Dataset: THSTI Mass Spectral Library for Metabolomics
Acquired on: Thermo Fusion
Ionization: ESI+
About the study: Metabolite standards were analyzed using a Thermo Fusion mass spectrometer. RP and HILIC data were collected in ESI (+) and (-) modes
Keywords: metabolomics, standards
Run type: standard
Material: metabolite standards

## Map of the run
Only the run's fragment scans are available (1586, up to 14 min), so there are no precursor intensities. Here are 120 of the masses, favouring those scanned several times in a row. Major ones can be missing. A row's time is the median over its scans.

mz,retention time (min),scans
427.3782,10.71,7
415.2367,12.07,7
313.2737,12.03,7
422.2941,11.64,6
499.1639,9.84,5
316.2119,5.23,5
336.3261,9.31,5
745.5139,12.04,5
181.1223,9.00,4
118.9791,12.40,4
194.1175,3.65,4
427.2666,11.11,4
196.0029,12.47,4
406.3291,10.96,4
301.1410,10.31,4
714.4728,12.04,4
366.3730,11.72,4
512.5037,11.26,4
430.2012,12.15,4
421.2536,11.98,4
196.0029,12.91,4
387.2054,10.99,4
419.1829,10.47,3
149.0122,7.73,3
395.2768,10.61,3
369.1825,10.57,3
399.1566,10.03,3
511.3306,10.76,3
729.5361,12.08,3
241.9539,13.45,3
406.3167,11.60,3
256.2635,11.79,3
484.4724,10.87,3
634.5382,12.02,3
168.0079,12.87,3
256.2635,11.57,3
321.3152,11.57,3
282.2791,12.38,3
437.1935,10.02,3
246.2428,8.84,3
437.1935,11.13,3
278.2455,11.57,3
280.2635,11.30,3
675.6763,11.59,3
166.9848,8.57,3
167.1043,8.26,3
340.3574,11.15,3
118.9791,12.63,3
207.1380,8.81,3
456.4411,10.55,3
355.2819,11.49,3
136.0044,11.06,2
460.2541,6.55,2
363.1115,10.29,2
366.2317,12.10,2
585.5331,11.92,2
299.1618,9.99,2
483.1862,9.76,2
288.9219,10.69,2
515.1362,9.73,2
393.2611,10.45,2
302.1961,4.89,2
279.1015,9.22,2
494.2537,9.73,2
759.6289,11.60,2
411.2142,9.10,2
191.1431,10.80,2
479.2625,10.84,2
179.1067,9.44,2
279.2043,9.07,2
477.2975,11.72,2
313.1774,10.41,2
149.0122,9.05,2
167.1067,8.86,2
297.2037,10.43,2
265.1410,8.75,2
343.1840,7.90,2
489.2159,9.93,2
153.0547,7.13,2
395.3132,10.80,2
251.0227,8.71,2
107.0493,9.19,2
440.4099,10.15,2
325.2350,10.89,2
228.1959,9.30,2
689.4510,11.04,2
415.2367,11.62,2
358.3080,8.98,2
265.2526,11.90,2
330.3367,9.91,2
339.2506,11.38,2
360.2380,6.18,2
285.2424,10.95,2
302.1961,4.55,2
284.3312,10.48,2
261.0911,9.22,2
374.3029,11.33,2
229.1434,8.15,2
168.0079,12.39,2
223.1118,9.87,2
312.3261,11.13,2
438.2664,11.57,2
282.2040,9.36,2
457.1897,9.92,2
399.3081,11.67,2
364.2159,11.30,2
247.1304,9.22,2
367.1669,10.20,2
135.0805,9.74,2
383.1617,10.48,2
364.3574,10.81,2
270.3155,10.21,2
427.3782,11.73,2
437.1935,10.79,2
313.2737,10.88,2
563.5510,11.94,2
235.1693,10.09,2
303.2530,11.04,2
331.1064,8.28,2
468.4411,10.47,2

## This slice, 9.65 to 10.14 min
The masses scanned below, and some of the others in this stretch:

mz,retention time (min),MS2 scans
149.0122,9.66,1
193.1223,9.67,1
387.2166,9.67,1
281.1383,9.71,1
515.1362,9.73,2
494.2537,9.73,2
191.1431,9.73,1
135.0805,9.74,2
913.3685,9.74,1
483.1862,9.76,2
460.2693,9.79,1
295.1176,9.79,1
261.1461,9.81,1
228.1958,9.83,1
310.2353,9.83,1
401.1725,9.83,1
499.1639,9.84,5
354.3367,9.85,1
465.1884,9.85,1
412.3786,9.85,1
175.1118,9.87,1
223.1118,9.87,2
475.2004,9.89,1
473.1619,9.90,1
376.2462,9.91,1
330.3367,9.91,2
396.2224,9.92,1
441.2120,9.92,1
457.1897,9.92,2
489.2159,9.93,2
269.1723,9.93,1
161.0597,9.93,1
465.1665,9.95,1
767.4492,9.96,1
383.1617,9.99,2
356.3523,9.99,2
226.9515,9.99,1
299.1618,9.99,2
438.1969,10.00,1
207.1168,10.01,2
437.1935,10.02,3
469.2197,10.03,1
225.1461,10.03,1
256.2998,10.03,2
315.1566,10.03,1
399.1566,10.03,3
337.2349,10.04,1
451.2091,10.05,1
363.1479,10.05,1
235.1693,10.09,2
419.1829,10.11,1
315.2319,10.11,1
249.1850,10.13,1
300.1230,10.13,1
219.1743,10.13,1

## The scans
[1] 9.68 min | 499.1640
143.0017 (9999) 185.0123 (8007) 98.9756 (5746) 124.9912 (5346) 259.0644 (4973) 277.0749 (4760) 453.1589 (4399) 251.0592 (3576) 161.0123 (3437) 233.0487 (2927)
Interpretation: Mass differences fit CH2O2 to 453.1589.

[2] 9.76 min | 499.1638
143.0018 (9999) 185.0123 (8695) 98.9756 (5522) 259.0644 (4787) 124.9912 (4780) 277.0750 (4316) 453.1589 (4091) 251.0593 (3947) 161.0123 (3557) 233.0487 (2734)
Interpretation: Mass differences fit CH2O2 to 453.1589.

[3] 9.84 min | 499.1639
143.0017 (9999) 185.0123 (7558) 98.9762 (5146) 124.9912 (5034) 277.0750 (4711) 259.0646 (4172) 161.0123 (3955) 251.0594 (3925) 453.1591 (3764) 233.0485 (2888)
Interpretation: Mass differences fit CH2O2 to 453.1591.

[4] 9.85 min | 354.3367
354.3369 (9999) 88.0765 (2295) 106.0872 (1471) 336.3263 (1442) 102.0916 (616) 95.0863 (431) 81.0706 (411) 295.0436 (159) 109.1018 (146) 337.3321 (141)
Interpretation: Composition C22H44NO2+; not identified further.
Annotated peaks:
- m/z 81.0706 C6H9+
- m/z 88.0765 C4H10NO+
- m/z 95.0863 C7H11+
- m/z 102.0916 C5H12NO+
- m/z 106.0872 C4H12NO2+
- m/z 109.1018 C8H13+
- m/z 336.3263 C22H42NO+ (H2O lost)
- m/z 354.3369 precursor

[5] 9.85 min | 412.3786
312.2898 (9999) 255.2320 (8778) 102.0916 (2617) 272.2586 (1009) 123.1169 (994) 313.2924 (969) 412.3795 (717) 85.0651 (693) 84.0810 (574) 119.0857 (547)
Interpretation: Likely formula C25H49NO3 ([M+H]+, ion C25H50NO3+). Class: Fatty Acyls.
Annotated peaks:
- m/z 84.0810 C5H10N+
- m/z 85.0651 C5H9O+
- m/z 102.0916 C5H12NO+
- m/z 119.0857 C9H11+
- m/z 123.1169 C9H15+
- m/z 255.2320 C16H31O2+
- m/z 272.2586 C16H34NO2+
- m/z 312.2898 C19H38NO2+
- m/z 412.3795 precursor
Chance of each structure for C25H49NO3 [M+H]+:
- CCCCCCCCCCCCCC(=O)OCCN1C(C)(C)CC(O)CC1(C)C (in silico) 0.18
- other 0.82

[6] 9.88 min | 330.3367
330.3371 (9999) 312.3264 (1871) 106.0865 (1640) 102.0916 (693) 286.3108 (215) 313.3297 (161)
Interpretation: Composition C20H44NO2+; not identified further. Class: Fatty Acyls.
Annotated peaks:
- m/z 286.3108 C18H40NO+ (C2H4O lost)
- m/z 312.3264 C20H42NO+ (H2O lost)
- m/z 330.3371 precursor

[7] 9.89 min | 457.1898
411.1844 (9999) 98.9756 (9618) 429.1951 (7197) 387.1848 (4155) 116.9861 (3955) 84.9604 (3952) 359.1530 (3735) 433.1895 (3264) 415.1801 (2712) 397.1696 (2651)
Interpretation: Likely calcium adduct ion: CaC16H37N2O8S+.

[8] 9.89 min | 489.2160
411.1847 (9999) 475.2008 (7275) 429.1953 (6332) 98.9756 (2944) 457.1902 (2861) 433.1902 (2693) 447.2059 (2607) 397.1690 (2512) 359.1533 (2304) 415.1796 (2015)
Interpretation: Mass differences fit CH4O to 457.1902, C2H2O to 447.2059, C2H4O2 to 429.1953.

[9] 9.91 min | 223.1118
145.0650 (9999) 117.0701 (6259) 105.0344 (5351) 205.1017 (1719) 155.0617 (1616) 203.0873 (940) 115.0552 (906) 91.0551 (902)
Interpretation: Likely formula C16H14O ([M+H]+, ion C16H15O+).
Annotated peaks:
- m/z 91.0551 C7H7+
- m/z 105.0344 C7H5O+
- m/z 115.0552 C9H7+
- m/z 117.0701 C9H9+
- m/z 145.0650 C10H9O+ (C6H6 lost)
- m/z 205.1017 C16H13+ (H2O lost)
Chance of each structure for C16H14O [M+H]+:
- 4-phenyl-3,4-dihydro-2H-naphthalen-1-one, O=C1CCC(c2ccccc2)c2ccccc21 0.09
- Dypnone, CC(=CC(=O)c1ccccc1)c1ccccc1 0.07
- other 0.84

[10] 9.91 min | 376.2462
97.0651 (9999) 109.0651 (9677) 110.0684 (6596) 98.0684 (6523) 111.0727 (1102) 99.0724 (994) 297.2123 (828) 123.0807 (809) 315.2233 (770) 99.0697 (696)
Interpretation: Fragments with one fitting formula: 123.0807 C8H11O+, 109.0651 C7H9O+, 97.0651 C6H9O+.

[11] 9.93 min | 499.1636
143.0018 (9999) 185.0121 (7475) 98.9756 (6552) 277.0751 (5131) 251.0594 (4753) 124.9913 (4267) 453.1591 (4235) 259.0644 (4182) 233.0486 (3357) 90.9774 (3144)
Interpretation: Mass differences fit CH2O2 to 453.1591.

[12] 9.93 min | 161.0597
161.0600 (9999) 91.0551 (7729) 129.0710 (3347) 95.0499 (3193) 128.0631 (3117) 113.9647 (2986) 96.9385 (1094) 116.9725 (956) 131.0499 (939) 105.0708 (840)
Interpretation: Composition C10H9O2+; not identified further.
Annotated peaks:
- m/z 91.0551 C7H7+ (C3H2O2 lost)
- m/z 95.0499 C6H7O+ (C4H2O lost)
- m/z 105.0708 C8H9+ (C2O2 lost)
- m/z 131.0499 C9H7O+ (CH2O lost)
- m/z 161.0600 precursor

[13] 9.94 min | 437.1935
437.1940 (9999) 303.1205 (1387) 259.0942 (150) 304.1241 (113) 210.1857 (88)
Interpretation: Likely formula C24H30O6 ([M+Na]+, ion C24H30NaO6+).
Annotated peaks:
- m/z 259.0942 C13H16NaO4+
- m/z 303.1205 C15H20NaO5+
- m/z 437.1940 precursor
Chance of each structure for C24H30O6 [M+Na]+:
- Dimethyldibenzylidene sorbitol, Cc1ccc(C2OC3COC(c4ccc(C)c(C)c4)OC3C(C(O)CO)O2)cc1C 0.23
- CCc1ccc(C2OC3COC(c4ccc(CC)cc4)OC3C(C(O)CO)O2)cc1 0.05
- Cc1ccc(C2OC3COC(c4ccc(C)cc4C)OC3C(C(O)CO)O2)c(C)c1 0.05
- Cc1ccc(C2OCC(C3OC(c4ccc(C)c(C)c4)OC3C(O)CO)O2)cc1C 0.04
- other 0.63

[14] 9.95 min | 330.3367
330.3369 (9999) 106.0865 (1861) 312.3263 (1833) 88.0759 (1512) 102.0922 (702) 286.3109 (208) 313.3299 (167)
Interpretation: Composition C20H44NO2+; not identified further. Class: Fatty Acyls.
Annotated peaks:
- m/z 286.3109 C18H40NO+ (C2H4O lost)
- m/z 312.3263 C20H42NO+ (H2O lost)
- m/z 330.3369 precursor

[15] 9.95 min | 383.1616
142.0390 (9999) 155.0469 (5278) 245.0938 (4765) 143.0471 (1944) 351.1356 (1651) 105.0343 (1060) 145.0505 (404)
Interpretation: Likely formula C24H24O3 ([M+Na]+, ion C24H24NaO3+).
Annotated peaks:
- m/z 105.0343 C7H5O+
- m/z 142.0390 C8H7NaO+•
- m/z 143.0471 C8H8NaO+
- m/z 155.0469 C9H8NaO+
- m/z 245.0938 C16H14NaO+
- m/z 351.1356 C23H20NaO2+ (CH4O lost)

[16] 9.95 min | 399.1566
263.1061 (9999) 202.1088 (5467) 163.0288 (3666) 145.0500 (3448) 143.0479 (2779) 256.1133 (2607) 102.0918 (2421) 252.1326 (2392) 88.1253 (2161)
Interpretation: Fragments with one fitting formula: 145.0500 C6H9O4+, 102.0918 C5H12NO+.

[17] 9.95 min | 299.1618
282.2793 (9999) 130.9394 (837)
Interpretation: Composition C17H24NaO3+; not identified further. This ion alone may not settle the call. Some main peaks are unassigned, so the spectrum may be mixed.

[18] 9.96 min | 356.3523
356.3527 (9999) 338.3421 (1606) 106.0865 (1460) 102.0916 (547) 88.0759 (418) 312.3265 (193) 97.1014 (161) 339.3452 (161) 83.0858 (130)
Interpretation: Composition C22H46NO2+; not identified further.
Annotated peaks:
- m/z 83.0858 C6H11+
- m/z 88.0759 C4H10NO+
- m/z 97.1014 C7H13+
- m/z 102.0916 C5H12NO+
- m/z 106.0865 C4H12NO2+
- m/z 312.3265 C20H42NO+ (C2H4O lost)
- m/z 338.3421 C22H44NO+ (H2O lost)
- m/z 356.3527 precursor
Chance of each structure:
- n-oleyldiethanolamine, CCCCCCCCC=CCCCCCCCCN(CCO)CCO as [M+H]+ 0.49
- 16-cyclohexylhexadecanoic acid, O=C(O)CCCCCCCCCCCCCCCC1CCCCC1 as [M+NH4]+ 0.14
- other 0.37

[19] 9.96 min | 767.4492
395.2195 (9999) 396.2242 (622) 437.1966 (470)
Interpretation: Best ion formula, uncertain: C46H64NaO8+.
Annotated peaks:
- m/z 395.2195 C23H32NaO4+
- m/z 437.1966 C26H29O6+

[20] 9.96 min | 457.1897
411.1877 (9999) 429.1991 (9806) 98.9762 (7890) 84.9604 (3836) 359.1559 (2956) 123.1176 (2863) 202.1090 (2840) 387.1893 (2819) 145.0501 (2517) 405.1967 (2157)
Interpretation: Fragments with one fitting formula: 145.0501 C6H9O4+, 123.1176 C9H15+.

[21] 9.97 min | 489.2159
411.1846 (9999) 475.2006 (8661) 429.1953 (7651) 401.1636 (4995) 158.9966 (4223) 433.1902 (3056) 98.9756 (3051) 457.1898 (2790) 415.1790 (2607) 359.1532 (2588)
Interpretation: Mass differences fit CH4O to 457.1898, C2H4O2 to 429.1953.

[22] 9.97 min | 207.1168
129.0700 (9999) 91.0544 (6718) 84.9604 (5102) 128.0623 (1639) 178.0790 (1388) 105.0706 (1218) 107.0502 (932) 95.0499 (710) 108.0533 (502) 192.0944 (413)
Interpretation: Composition C16H15+; not identified further.
Annotated peaks:
- m/z 91.0544 C7H7+
- m/z 105.0706 C8H9+
- m/z 128.0623 C10H8+•
- m/z 129.0700 C10H9+ (C6H6 lost)
- m/z 178.0790 C14H10+•

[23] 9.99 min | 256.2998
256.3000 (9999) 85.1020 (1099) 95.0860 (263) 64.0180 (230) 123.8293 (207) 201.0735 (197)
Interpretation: Composition C17H38N+; not identified further.
Annotated peaks:
- m/z 85.1020 C6H13+
- m/z 256.3000 precursor

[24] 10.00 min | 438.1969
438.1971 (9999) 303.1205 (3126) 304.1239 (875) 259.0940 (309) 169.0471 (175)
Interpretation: Likely formula C24H30O6 ([M+Na]+, ion C24H30NaO6+). The selected precursor is its M+1 isotope peak.

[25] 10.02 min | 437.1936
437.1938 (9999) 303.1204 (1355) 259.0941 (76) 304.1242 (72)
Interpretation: Likely formula C24H30O6 ([M+Na]+, ion C24H30NaO6+).
Annotated peaks:
- m/z 259.0941 C13H16NaO4+
- m/z 303.1204 C15H20NaO5+
- m/z 437.1938 precursor
Chance of each structure for C24H30O6 [M+Na]+:
- Dimethyldibenzylidene sorbitol, Cc1ccc(C2OC3COC(c4ccc(C)c(C)c4)OC3C(C(O)CO)O2)cc1C 0.23
- CCc1ccc(C2OC3COC(c4ccc(CC)cc4)OC3C(C(O)CO)O2)cc1 0.05
- Cc1ccc(C2OC3COC(c4ccc(C)cc4C)OC3C(C(O)CO)O2)c(C)c1 0.05
- Cc1ccc(C2OCC(C3OC(c4ccc(C)c(C)c4)OC3C(O)CO)O2)cc1C 0.04
- other 0.63

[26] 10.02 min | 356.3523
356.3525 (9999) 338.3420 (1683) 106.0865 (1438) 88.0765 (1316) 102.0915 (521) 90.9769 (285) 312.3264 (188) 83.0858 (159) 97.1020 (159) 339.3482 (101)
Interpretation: Composition C22H46NO2+; not identified further.
Annotated peaks:
- m/z 83.0858 C6H11+
- m/z 88.0765 C4H10NO+
- m/z 97.1020 C7H13+
- m/z 102.0915 C5H12NO+
- m/z 106.0865 C4H12NO2+
- m/z 312.3264 C20H42NO+ (C2H4O lost)
- m/z 338.3420 C22H44NO+ (H2O lost)
- m/z 356.3525 precursor
Chance of each structure:
- n-oleyldiethanolamine, CCCCCCCCC=CCCCCCCCCN(CCO)CCO as [M+H]+ 0.49
- 16-cyclohexylhexadecanoic acid, O=C(O)CCCCCCCCCCCCCCCC1CCCCC1 as [M+NH4]+ 0.14
- other 0.37

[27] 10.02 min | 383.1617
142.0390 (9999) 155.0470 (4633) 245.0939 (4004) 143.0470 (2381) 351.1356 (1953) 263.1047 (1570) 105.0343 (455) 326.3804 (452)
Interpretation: Likely formula C24H24O3 ([M+Na]+, ion C24H24NaO3+).
Annotated peaks:
- m/z 105.0343 C7H5O+
- m/z 142.0390 C8H7NaO+•
- m/z 143.0470 C8H8NaO+
- m/z 155.0470 C9H8NaO+
- m/z 245.0939 C16H14NaO+
- m/z 263.1047 C16H16NaO2+
- m/z 351.1356 C23H20NaO2+ (CH4O lost)

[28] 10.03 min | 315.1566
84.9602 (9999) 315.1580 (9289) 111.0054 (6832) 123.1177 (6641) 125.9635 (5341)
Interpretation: Best ion formula, uncertain: C17H24NaO4+.

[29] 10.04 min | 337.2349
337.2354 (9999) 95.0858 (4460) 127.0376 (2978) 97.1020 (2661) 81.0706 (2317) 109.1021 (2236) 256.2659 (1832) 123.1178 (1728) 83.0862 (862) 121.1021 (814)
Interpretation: Best ion formula, uncertain: C18H34NaO4+. The call may need more than this one scan.
Annotated peaks:
- m/z 81.0706 C6H9+
- m/z 83.0862 C6H11+
- m/z 95.0858 C7H11+
- m/z 97.1020 C7H13+
- m/z 109.1021 C8H13+
- m/z 121.1021 C9H13+
- m/z 123.1178 C9H15+
- m/z 127.0376 C4H8NaO3+
- m/z 337.2354 precursor

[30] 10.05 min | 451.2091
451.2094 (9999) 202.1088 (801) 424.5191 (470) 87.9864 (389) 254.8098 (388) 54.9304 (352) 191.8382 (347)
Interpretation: Composition C25H32NaO6+; not identified further. This ion alone may not settle the call.

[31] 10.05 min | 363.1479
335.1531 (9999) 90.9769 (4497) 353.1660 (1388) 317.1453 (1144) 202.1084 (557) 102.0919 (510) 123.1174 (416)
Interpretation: Mass differences fit CO to 335.1531. Fragments with one fitting formula: 102.0919 C5H12NO+.

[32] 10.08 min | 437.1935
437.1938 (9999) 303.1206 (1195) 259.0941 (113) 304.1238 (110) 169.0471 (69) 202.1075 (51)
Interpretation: Likely formula C24H30O6 ([M+Na]+, ion C24H30NaO6+).
Annotated peaks:
- m/z 169.0471 C6H10NaO4+
- m/z 259.0941 C13H16NaO4+
- m/z 303.1206 C15H20NaO5+
- m/z 437.1938 precursor
Chance of each structure for C24H30O6 [M+Na]+:
- Dimethyldibenzylidene sorbitol, Cc1ccc(C2OC3COC(c4ccc(C)c(C)c4)OC3C(C(O)CO)O2)cc1C 0.23
- CCc1ccc(C2OC3COC(c4ccc(CC)cc4)OC3C(C(O)CO)O2)cc1 0.05
- Cc1ccc(C2OC3COC(c4ccc(C)cc4C)OC3C(C(O)CO)O2)c(C)c1 0.05
- Cc1ccc(C2OCC(C3OC(c4ccc(C)c(C)c4)OC3C(O)CO)O2)cc1C 0.04
- other 0.63

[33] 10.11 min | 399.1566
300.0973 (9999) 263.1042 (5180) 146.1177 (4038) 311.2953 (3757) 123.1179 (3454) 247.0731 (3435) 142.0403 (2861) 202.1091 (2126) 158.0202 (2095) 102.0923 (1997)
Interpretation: Fragments with one fitting formula: 146.1177 C7H16NO2+.

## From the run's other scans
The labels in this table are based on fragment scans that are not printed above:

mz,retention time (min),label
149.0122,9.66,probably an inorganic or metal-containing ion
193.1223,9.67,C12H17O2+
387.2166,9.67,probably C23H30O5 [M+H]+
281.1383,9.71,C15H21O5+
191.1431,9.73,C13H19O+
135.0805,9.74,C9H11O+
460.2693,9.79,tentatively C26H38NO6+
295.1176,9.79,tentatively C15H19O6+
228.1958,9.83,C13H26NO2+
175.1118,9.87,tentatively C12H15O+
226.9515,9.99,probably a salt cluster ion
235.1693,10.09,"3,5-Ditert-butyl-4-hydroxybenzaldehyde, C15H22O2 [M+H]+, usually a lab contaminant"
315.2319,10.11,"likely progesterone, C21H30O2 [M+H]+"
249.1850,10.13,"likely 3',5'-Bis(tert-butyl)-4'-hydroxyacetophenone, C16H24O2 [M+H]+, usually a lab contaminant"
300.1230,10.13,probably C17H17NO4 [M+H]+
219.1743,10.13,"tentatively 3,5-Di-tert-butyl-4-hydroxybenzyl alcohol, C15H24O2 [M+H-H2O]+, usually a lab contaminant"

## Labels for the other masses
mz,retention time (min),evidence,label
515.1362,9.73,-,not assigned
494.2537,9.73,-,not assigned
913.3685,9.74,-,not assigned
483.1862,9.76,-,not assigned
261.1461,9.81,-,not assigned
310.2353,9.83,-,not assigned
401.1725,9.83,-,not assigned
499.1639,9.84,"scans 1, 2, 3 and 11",not assigned
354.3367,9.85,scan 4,C22H44NO2+
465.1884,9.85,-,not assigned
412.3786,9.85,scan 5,probably C25H49NO3 [M+H]+
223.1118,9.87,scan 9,probably C16H14O [M+H]+
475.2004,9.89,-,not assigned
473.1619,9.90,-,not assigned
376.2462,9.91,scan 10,not assigned
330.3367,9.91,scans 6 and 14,C20H44NO2+
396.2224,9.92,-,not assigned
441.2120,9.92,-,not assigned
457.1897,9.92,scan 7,probably a calcium adduct ion
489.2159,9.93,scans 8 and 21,not assigned
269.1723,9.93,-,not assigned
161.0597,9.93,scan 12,C10H9O2+
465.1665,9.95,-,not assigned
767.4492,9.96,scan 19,tentatively C46H64NaO8+
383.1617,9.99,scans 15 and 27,probably C24H24O3 [M+Na]+
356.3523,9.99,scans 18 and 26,C22H46NO2+
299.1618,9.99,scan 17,probably C17H24NaO3+ (the spectrum may be mixed)
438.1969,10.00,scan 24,perhaps an isotope peak of C24H30NaO6+
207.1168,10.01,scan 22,C16H15+
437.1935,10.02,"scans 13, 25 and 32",probably C24H30O6 [M+Na]+
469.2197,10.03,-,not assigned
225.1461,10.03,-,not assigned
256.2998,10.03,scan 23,C17H38N+
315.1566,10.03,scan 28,tentatively C17H24NaO4+
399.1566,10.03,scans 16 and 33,not assigned
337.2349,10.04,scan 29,tentatively C18H34NaO4+
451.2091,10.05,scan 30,probably C25H32NaO6+
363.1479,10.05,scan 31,not assigned
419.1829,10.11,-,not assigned